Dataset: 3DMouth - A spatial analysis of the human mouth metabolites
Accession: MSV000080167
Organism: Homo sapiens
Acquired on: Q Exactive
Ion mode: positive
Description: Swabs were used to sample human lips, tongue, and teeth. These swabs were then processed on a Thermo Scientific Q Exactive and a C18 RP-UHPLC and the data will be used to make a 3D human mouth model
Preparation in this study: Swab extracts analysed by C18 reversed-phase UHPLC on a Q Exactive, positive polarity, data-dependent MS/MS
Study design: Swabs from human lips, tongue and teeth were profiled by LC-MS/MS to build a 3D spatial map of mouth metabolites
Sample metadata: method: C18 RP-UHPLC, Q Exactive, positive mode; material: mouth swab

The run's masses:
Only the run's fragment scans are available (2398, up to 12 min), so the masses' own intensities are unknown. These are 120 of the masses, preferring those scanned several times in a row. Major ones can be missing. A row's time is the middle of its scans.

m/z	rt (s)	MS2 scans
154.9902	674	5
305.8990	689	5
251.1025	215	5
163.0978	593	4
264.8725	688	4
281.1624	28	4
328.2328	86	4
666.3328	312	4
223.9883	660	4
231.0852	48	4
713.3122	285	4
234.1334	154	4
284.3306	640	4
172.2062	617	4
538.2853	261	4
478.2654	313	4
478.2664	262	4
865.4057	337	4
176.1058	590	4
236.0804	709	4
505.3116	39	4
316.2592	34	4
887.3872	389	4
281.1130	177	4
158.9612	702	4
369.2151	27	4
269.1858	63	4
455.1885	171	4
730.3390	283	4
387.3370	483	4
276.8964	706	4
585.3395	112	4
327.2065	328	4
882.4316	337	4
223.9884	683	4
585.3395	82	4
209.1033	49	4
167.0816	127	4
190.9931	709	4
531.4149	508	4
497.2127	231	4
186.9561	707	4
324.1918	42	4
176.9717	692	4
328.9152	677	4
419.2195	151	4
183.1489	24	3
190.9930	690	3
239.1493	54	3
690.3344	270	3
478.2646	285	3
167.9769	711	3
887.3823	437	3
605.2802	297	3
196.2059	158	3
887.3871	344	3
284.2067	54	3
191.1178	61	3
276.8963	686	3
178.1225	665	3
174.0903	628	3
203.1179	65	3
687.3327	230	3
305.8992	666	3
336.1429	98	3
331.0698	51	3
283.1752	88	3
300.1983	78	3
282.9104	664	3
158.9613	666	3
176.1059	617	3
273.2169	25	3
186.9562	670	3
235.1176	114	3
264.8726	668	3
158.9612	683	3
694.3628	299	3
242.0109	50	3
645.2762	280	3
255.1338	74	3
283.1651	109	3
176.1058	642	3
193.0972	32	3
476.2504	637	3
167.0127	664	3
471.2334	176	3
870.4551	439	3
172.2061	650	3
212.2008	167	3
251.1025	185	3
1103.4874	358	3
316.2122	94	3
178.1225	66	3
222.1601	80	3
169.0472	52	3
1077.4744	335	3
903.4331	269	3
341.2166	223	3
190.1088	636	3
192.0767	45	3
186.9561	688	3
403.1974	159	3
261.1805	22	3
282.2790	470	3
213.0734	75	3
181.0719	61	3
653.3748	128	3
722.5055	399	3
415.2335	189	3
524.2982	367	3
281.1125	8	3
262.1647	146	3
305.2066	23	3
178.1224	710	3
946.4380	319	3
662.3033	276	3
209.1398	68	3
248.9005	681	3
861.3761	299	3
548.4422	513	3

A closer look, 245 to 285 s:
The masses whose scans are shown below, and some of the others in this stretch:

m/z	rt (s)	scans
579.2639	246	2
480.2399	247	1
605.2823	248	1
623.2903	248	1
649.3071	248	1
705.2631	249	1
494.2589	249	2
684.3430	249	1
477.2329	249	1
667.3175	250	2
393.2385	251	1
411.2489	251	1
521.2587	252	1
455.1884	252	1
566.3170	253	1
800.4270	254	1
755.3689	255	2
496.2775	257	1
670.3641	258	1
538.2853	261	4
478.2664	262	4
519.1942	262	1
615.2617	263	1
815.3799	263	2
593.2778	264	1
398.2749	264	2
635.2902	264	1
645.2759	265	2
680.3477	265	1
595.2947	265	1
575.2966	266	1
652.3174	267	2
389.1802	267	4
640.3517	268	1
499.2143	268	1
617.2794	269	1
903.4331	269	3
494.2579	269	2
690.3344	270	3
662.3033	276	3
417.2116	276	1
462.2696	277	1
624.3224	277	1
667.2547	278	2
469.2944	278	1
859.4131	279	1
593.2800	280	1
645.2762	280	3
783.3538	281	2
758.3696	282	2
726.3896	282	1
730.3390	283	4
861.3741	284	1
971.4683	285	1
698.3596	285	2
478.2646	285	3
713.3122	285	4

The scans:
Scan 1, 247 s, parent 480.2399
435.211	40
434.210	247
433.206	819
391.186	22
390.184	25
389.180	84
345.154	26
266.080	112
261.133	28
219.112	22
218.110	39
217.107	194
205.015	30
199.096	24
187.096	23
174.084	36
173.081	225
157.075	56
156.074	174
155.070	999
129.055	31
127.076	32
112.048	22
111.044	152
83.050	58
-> Best ion formula, uncertain: C21H38NO11+. Estimated probability 0.60.
Peak formulas, by exact mass: 83.050 C5H7O+; 111.044 C6H7O2+; 173.081 C8H13O4+; 217.107 C10H17O5+; 389.180 C18H29O9+ (C3H9NO2 lost); 433.206 C20H33O10+ (CH5NO lost)

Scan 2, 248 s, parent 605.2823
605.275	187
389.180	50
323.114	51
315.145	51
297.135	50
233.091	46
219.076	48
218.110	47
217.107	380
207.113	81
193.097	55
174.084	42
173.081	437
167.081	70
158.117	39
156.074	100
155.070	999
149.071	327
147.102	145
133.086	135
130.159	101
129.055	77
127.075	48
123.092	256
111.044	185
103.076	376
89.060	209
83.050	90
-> Best ion formula, uncertain: C28H45O14+. A better scan would help confirm this. Estimated probability 0.73.
Peak formulas, by exact mass: 83.050 C5H7O+; 89.060 C4H9O2+; 103.076 C5H11O2+; 111.044 C6H7O2+; 127.075 C7H11O2+; 129.055 C6H9O3+; 133.086 C6H13O3+; 147.102 C7H15O3+; 173.081 C8H13O4+; 217.107 C10H17O5+; 297.135 C15H21O6+; 315.145 C15H23O7+; 323.114 C16H19O7+; 389.180 C18H29O9+; 605.275 precursor

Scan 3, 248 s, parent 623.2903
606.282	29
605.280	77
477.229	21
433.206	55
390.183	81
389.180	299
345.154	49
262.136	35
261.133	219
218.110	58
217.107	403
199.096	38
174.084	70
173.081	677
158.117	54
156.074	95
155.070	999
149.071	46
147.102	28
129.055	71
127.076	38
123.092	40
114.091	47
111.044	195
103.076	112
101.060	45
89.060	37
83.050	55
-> Ion C28H47O15+, likely [M+H]+ of C28H46O15; structure open. Estimated probability 0.79.
Peak formulas, by exact mass: 83.050 C5H7O+; 101.060 C5H9O2+; 103.076 C5H11O2+; 111.044 C6H7O2+; 129.055 C6H9O3+; 173.081 C8H13O4+; 217.107 C10H17O5+; 261.133 C12H21O6+; 345.154 C16H25O8+; 389.180 C18H29O9+; 433.206 C20H33O10+ (C8H14O5 lost); 605.280 C28H45O14+ (H2O lost)

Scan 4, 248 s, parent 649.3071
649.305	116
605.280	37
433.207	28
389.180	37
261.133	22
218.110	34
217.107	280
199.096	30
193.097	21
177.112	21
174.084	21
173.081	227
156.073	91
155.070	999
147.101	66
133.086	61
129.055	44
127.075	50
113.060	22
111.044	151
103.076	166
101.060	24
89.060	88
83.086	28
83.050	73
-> Best ion formula, uncertain: C30H49O15+. Estimated probability 0.66.
Peak formulas, by exact mass: 83.050 C5H7O+; 89.060 C4H9O2+; 103.076 C5H11O2+; 111.044 C6H7O2+; 127.075 C7H11O2+; 129.055 C6H9O3+; 133.086 C6H13O3+; 147.101 C7H15O3+; 173.081 C8H13O4+; 217.107 C10H17O5+; 649.305 precursor
Structure candidates for C30H48O15 [M+H]+, most likely first: O=C1CCCCC(=O)OCCOCCOC(=O)CCCCC(=O)OCCOCCOC(=O)CCCCC(=O)OCCOCCO1 (in silico): 22%; not listed: 78%

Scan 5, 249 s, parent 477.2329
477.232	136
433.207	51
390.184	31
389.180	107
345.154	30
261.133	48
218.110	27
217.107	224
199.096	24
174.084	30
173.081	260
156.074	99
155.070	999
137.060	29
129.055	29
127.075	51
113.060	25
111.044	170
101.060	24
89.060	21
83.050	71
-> Ion C22H37O11+, likely [M+H]+ of C22H36O11; structure open. Estimated probability 0.79.
Peak formulas, by exact mass: 83.050 C5H7O+; 111.044 C6H7O2+; 127.075 C7H11O2+; 173.081 C8H13O4+; 217.107 C10H17O5+; 261.133 C12H21O6+; 389.180 C18H29O9+ (C4H8O2 lost); 433.207 C20H33O10+ (C2H4O lost); 477.232 precursor
Structure candidates for C22H36O11 [M+H]+, most likely first: O=C1CCCCC(=O)OCCOCCOC(=O)CCCCC(=O)OCCOCCOCCO1 (in silico): 20%; not listed: 80%

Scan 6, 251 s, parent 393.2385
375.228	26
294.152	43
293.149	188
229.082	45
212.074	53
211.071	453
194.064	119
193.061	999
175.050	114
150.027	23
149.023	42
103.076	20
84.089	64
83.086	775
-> Tentative formulas, best first: C21H33N2O5+ 0.69. If right, neutral C21H32N2O5, [M+H]+. Under C21H33N2O5+: peaks explained: 293.149 C15H21N2O4+, 229.082 C9H13N2O5+, 211.071 C9H11N2O4+, 193.061 C9H9N2O3+, 175.050 C9H7N2O2+, 149.023 C8H5O3+, 83.086 C6H11+. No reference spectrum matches.

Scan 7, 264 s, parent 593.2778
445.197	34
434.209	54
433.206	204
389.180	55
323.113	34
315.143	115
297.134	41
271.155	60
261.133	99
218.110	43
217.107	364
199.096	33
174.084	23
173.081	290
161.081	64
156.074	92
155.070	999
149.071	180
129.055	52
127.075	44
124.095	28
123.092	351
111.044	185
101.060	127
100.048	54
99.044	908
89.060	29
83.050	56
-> Best ion formula, uncertain: C27H45O14+. This ion alone may not settle the call. Estimated probability 0.79.
Peak formulas, by exact mass: 83.050 C5H7O+; 99.044 C5H7O2+; 101.060 C5H9O2+; 111.044 C6H7O2+; 127.075 C7H11O2+; 129.055 C6H9O3+; 161.081 C7H13O4+; 173.081 C8H13O4+; 217.107 C10H17O5+; 261.133 C12H21O6+; 271.155 C14H23O5+; 297.134 C15H21O6+; 315.143 C15H23O7+; 389.180 C18H29O9+; 433.206 C20H33O10+ (C7H12O4 lost)

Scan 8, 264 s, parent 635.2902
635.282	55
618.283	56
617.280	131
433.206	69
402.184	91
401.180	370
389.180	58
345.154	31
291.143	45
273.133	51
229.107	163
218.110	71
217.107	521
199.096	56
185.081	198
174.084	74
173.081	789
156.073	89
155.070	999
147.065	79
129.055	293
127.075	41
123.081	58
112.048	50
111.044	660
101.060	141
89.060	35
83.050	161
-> Ion C29H47O15+, likely [M+H]+ of C29H46O15; structure open. Estimated probability 0.86.
Peak formulas, by exact mass: 83.050 C5H7O+; 101.060 C5H9O2+; 111.044 C6H7O2+; 123.081 C8H11O+; 127.075 C7H11O2+; 129.055 C6H9O3+; 147.065 C6H11O4+; 173.081 C8H13O4+; 185.081 C9H13O4+; 199.096 C10H15O4+; 217.107 C10H17O5+; 229.107 C11H17O5+; 273.133 C13H21O6+; 291.143 C13H23O7+; 389.180 C18H29O9+; 401.180 C19H29O9+; 433.206 C20H33O10+; 617.280 C29H45O14+ (H2O lost)

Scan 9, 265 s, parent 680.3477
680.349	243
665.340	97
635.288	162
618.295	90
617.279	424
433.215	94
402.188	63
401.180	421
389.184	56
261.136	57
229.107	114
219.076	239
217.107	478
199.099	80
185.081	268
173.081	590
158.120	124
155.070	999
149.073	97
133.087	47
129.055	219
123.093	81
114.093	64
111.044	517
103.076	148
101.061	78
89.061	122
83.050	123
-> Losses from the precursor: C2H7N to 635.288. By mass alone: 158.120 C8H16NO2+, 123.093 C7H11N2+, 89.061 C4H9O2+. No formula scored well. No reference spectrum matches.

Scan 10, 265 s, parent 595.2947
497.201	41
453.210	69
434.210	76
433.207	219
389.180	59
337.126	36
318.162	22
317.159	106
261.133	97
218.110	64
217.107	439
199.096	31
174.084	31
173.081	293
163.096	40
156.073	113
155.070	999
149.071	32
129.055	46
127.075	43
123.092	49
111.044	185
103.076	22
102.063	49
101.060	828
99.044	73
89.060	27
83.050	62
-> Ion C27H47O14+, likely [M+H]+ of C27H46O14; structure open. Estimated probability 0.82.
Peak formulas, by exact mass: 83.050 C5H7O+; 99.044 C5H7O2+; 101.060 C5H9O2+; 111.044 C6H7O2+; 127.075 C7H11O2+; 129.055 C6H9O3+; 163.096 C7H15O4+; 173.081 C8H13O4+; 217.107 C10H17O5+; 261.133 C12H21O6+; 317.159 C15H25O7+; 389.180 C18H29O9+; 433.207 C20H33O10+ (C7H14O4 lost); 497.201 C24H33O11+

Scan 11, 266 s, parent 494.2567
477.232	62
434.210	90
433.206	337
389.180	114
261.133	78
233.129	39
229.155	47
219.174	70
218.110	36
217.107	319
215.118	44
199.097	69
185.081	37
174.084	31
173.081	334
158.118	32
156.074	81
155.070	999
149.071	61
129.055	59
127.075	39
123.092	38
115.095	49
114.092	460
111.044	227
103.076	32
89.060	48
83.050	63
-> Best ion formula, uncertain: C22H40NO11+. Estimated probability 0.69.
Peak formulas, by exact mass: 83.050 C5H7O+; 89.060 C4H9O2+; 111.044 C6H7O2+; 129.055 C6H9O3+; 173.081 C8H13O4+; 199.097 C10H15O4+; 217.107 C10H17O5+; 219.174 C15H23O+; 261.133 C12H21O6+; 389.180 C18H29O9+ (C4H11NO2 lost); 433.206 C20H33O10+ (C2H7NO lost); 477.232 C22H37O11+ (NH3 lost)

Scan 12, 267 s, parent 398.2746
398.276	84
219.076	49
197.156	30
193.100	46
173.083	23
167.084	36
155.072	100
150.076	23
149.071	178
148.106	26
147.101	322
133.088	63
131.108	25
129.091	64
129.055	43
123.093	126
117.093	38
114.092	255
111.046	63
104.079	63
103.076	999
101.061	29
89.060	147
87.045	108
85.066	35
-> Composition C18H40NO8+; not identified further. Estimated probability 0.98. Class: Organooxygen compounds. A better scan would help confirm this.
Peak formulas, by exact mass: 87.045 C4H7O2+; 89.060 C4H9O2+; 103.076 C5H11O2+; 111.046 C6H7O2+; 129.055 C6H9O3+; 129.091 C7H13O2+; 133.088 C6H13O3+; 147.101 C7H15O3+; 193.100 C15H13+; 398.276 precursor

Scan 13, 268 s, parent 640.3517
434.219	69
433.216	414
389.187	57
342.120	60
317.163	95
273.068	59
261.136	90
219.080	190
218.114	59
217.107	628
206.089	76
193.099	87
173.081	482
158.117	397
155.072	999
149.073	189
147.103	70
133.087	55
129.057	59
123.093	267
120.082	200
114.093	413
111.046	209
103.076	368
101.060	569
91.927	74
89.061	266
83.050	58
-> By mass alone: 123.093 C7H11N2+, 89.061 C4H9O2+. Commonly read as 89.061 (polyethylene glycol unit), though other structures fit. No formula scored well. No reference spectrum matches.

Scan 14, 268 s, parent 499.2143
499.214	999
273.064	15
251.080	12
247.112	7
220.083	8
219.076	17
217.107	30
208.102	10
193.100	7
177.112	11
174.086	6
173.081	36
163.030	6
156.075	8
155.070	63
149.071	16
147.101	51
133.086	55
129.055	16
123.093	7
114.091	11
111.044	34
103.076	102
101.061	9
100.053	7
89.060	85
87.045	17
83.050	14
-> Ion C22H36NaO11+, likely [M+Na]+ of C22H36O11; structure open. Estimated probability 0.90. Class: Carboxylic acids and derivatives. This ion alone may not settle the call.
Peak formulas, by exact mass: 83.050 C5H7O+; 87.045 C4H7O2+; 89.060 C4H9O2+; 101.061 C5H9O2+; 103.076 C5H11O2+; 111.044 C6H7O2+; 129.055 C6H9O3+; 133.086 C6H13O3+; 147.101 C7H15O3+; 177.112 C8H17O4+; 273.064 C11H13O8+; 499.214 precursor

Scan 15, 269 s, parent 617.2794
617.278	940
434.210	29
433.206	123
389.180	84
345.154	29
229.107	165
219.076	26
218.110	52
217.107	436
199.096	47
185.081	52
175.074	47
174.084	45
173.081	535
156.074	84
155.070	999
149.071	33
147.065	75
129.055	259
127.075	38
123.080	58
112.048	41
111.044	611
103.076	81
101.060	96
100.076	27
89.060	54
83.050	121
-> Elutes with scan 8, and the two masses fit one molecule, C29H46O15, as [M+H]+ there and [M+H-H2O]+ here. Going by this scan only: Ion C27H46NaO14+, likely [M+Na]+ of C27H46O14; structure open. This ion alone may not settle the call. Estimated probability 0.74.
Peak formulas, by exact mass: 83.050 C5H7O+; 89.060 C4H9O2+; 101.060 C5H9O2+; 103.076 C5H11O2+; 111.044 C6H7O2+; 123.080 C8H11O+; 129.055 C6H9O3+; 147.065 C6H11O4+; 617.278 precursor

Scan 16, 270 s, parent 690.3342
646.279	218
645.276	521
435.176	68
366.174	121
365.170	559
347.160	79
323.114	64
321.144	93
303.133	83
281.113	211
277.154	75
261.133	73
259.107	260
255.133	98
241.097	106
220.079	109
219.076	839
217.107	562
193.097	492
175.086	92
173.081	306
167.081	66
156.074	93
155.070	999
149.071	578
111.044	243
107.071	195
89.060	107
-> Losses from the precursor: C2H7N to 645.276. By mass alone: 89.060 C4H9O2+. No formula scored well. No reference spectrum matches.

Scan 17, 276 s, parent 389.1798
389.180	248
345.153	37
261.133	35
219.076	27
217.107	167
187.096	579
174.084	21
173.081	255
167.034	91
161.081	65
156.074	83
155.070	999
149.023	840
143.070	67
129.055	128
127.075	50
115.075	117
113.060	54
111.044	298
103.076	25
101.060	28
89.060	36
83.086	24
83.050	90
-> Tentatively 1,4,7,14,17-pentaoxacyclotricosane-8,13,18,23-tetrone, O=C1CCCCC(=O)OCCOC(=O)CCCCC(=O)OCCOCCO1 (C18H28O9, [M+H]+). Estimated probability 0.63.
Peak formulas, by exact mass: 83.050 C5H7O+; 111.044 C6H7O2+; 113.060 C6H9O2+; 115.075 C6H11O2+; 127.075 C7H11O2+; 129.055 C6H9O3+; 143.070 C7H11O3+; 149.023 C8H5O3+; 161.081 C7H13O4+; 167.034 C8H7O4+; 173.081 C8H13O4+; 187.096 C9H15O4+; 217.107 C10H17O5+ (C8H12O4 lost); 389.180 precursor
Structure candidates for C18H28O9 [M+H]+, most likely first: 1,4,7,14,17-pentaoxacyclotricosane-8,13,18,23-tetrone, O=C1CCCCC(=O)OCCOC(=O)CCCCC(=O)OCCOCCO1: 63%; not listed: 37%

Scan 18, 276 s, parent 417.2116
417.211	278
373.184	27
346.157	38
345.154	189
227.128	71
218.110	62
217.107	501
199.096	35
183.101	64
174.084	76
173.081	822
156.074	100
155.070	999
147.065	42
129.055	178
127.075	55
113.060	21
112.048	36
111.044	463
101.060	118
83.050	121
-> Ion C20H33O9+, likely [M+H]+ of C20H32O9; structure open. Estimated probability 0.73.
Peak formulas, by exact mass: 83.050 C5H7O+; 101.060 C5H9O2+; 111.044 C6H7O2+; 127.075 C7H11O2+; 129.055 C6H9O3+; 147.065 C6H11O4+; 173.081 C8H13O4+; 183.101 C10H15O3+; 217.107 C10H17O5+; 227.128 C12H19O4+ (C8H14O5 lost); 345.154 C16H25O8+ (C4H8O lost); 417.211 precursor
Structure candidates for C20H32O9 [M+H]+, most likely first: O=C1CCCCC(=O)OCCOCCOC(=O)CCCCC(=O)OCCCCO1 (in silico): 12%; CC1CCOC(=O)CCCCC(=O)OCCOCCOC(=O)CCCCC(=O)O1 (in silico): 3%; not listed: 85%

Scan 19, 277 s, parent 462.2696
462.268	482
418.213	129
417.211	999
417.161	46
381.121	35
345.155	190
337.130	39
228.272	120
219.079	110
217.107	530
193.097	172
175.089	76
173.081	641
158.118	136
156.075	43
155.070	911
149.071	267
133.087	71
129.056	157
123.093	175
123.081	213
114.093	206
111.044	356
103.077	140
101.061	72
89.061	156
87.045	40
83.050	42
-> Best ion formula, uncertain: C22H40NO9+. The call may need more than this one scan. Estimated probability 0.57.
Peak formulas, by exact mass: 83.050 C5H7O+; 87.045 C4H7O2+; 89.061 C4H9O2+; 101.061 C5H9O2+; 103.077 C5H11O2+; 111.044 C6H7O2+; 123.081 C8H11O+; 129.056 C6H9O3+; 133.087 C6H13O3+; 158.118 C8H16NO2+; 173.081 C8H13O4+; 217.107 C10H17O5+; 219.079 C16H11O+; 228.272 C15H34N+; 345.155 C16H25O8+ (C6H15NO lost); 417.211 C20H33O9+ (C2H7N lost); 462.268 precursor

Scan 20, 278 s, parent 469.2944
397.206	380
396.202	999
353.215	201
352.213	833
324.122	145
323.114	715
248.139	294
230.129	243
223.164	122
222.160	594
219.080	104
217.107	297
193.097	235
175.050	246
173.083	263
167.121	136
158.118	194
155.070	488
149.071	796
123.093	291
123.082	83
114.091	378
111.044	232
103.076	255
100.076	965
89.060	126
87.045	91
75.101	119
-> Ion C25H37N6O3+, likely [M+H]+ of C25H36N6O3; structure open. Estimated probability 0.81.
Peak formulas, by exact mass: 87.045 C4H7O2+; 100.076 C5H10NO+; 103.076 C5H11O2+; 111.044 C6H7O2+; 114.091 C6H12NO+; 123.082 C8H11O+; 123.093 C7H11N2+; 149.071 C8H9N2O+; 158.118 C8H16NO2+; 173.083 C9H9N4+; 175.050 C9H7N2O2+; 193.097 C10H13N2O2+; 219.080 C16H11O+; 222.160 C12H20N3O+; 230.129 C13H16N3O+; 248.139 C13H18N3O2+; 352.213 C20H26N5O+ (C5H11NO2 lost); 396.202 C21H26N5O3+ (C4H11N lost)

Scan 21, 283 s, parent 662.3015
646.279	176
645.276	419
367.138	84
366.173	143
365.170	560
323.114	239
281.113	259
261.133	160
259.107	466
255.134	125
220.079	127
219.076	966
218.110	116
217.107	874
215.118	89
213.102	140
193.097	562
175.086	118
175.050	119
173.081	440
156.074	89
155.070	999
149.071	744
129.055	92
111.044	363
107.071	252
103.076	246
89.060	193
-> Best ion formula, uncertain: C31H44N5O11+. Estimated probability 0.63.
Peak formulas, by exact mass: 89.060 C4H9O2+; 103.076 C5H11O2+; 107.071 C4H11O3+; 111.044 C6H7O2+; 129.055 C6H9O3+; 149.071 C8H9N2O+; 175.050 C9H7N2O2+; 193.097 C10H13N2O2+; 213.102 C13H13N2O+; 215.118 C13H15N2O+; 219.076 C11H11N2O3+; 255.134 C12H19N2O4+; 645.276 C31H41N4O11+ (NH3 lost)

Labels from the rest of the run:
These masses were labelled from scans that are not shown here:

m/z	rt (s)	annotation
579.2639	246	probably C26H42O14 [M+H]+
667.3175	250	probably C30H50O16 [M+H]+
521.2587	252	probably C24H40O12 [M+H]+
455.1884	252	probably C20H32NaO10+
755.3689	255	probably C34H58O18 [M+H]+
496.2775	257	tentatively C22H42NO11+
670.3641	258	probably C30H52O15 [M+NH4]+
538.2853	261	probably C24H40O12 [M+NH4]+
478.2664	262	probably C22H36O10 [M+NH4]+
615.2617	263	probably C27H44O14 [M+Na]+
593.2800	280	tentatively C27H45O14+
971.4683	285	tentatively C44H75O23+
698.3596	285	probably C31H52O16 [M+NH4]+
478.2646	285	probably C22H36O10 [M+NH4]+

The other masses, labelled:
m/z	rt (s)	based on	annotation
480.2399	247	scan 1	tentatively C21H38NO11+
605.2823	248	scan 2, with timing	probably [M+H-H2O]+ of the molecule that gives 623.2903 (C28H46O15)
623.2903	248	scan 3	probably C28H46O15 [M+H]+
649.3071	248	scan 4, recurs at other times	tentatively C30H49O15+ (perhaps background, or a peak's tail)
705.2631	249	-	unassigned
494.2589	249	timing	probably [M+NH4]+ of the molecule that gives 477.2329 (C22H36O11)
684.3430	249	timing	probably [M+NH4]+ of the molecule that gives 667.3175 (C30H50O16)
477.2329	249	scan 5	probably C22H36O11 [M+H]+
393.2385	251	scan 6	unassigned
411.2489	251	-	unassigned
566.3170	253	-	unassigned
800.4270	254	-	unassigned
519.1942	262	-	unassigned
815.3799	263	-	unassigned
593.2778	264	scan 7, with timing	probably [M+H]+ of the molecule that gives 615.2617 (C27H44O14)
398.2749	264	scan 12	probably C18H40NO8+
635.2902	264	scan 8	probably C29H46O15 [M+H]+
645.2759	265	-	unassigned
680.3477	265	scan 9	unassigned
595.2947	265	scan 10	probably C27H46O14 [M+H]+
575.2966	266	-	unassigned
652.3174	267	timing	probably [M+NH4]+ of the molecule that gives 635.2902 (C29H46O15)
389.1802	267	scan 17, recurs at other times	tentatively 1,4,7,14,17-pentaoxacyclotricosane-8,13,18,23-tetrone, C18H28O9 [M+H]+, usually a lab contaminant (perhaps background, or a peak's tail)
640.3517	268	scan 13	unassigned
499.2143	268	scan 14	probably C22H36O11 [M+Na]+
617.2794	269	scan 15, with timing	probably [M+Na]+ of the molecule that gives 595.2947 (C27H46O14)
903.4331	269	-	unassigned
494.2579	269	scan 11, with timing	probably [M+NH4]+ of the molecule that gives 499.2143 (C22H36O11)
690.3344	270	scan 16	unassigned
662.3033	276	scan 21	tentatively C31H44N5O11+
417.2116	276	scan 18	probably C20H32O9 [M+H]+
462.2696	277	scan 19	tentatively C22H40NO9+
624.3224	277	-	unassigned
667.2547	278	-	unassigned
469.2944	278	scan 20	probably C25H36N6O3 [M+H]+
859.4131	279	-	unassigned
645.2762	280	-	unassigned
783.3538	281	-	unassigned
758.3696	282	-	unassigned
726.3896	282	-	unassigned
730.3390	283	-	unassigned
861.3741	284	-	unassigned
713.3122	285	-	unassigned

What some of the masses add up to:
- At 248 s, 2 masses probably come from one molecule, C28H46O15: 623.2903 [M+H]+ and 605.2823 [M+H-H2O]+.
- At 249 s, 2 masses probably come from one molecule, C22H36O11: 477.2329 [M+H]+ and 494.2589 [M+NH4]+.
- At 250 s, 2 masses probably come from one molecule, C30H50O16: 667.3175 [M+H]+ and 684.3430 [M+NH4]+.
- At 263 s, 2 masses probably come from one molecule, C27H44O14: 615.2617 [M+Na]+ and 593.2778 [M+H]+.
- At 264 s, 2 masses probably come from one molecule, C29H46O15: 635.2902 [M+H]+ and 652.3174 [M+NH4]+.
- At 265 s, 2 masses probably come from one molecule, C27H46O14: 595.2947 [M+H]+ and 617.2794 [M+Na]+.
- At 268 s, 2 masses probably come from one molecule, C22H36O11: 499.2143 [M+Na]+ and 494.2579 [M+NH4]+.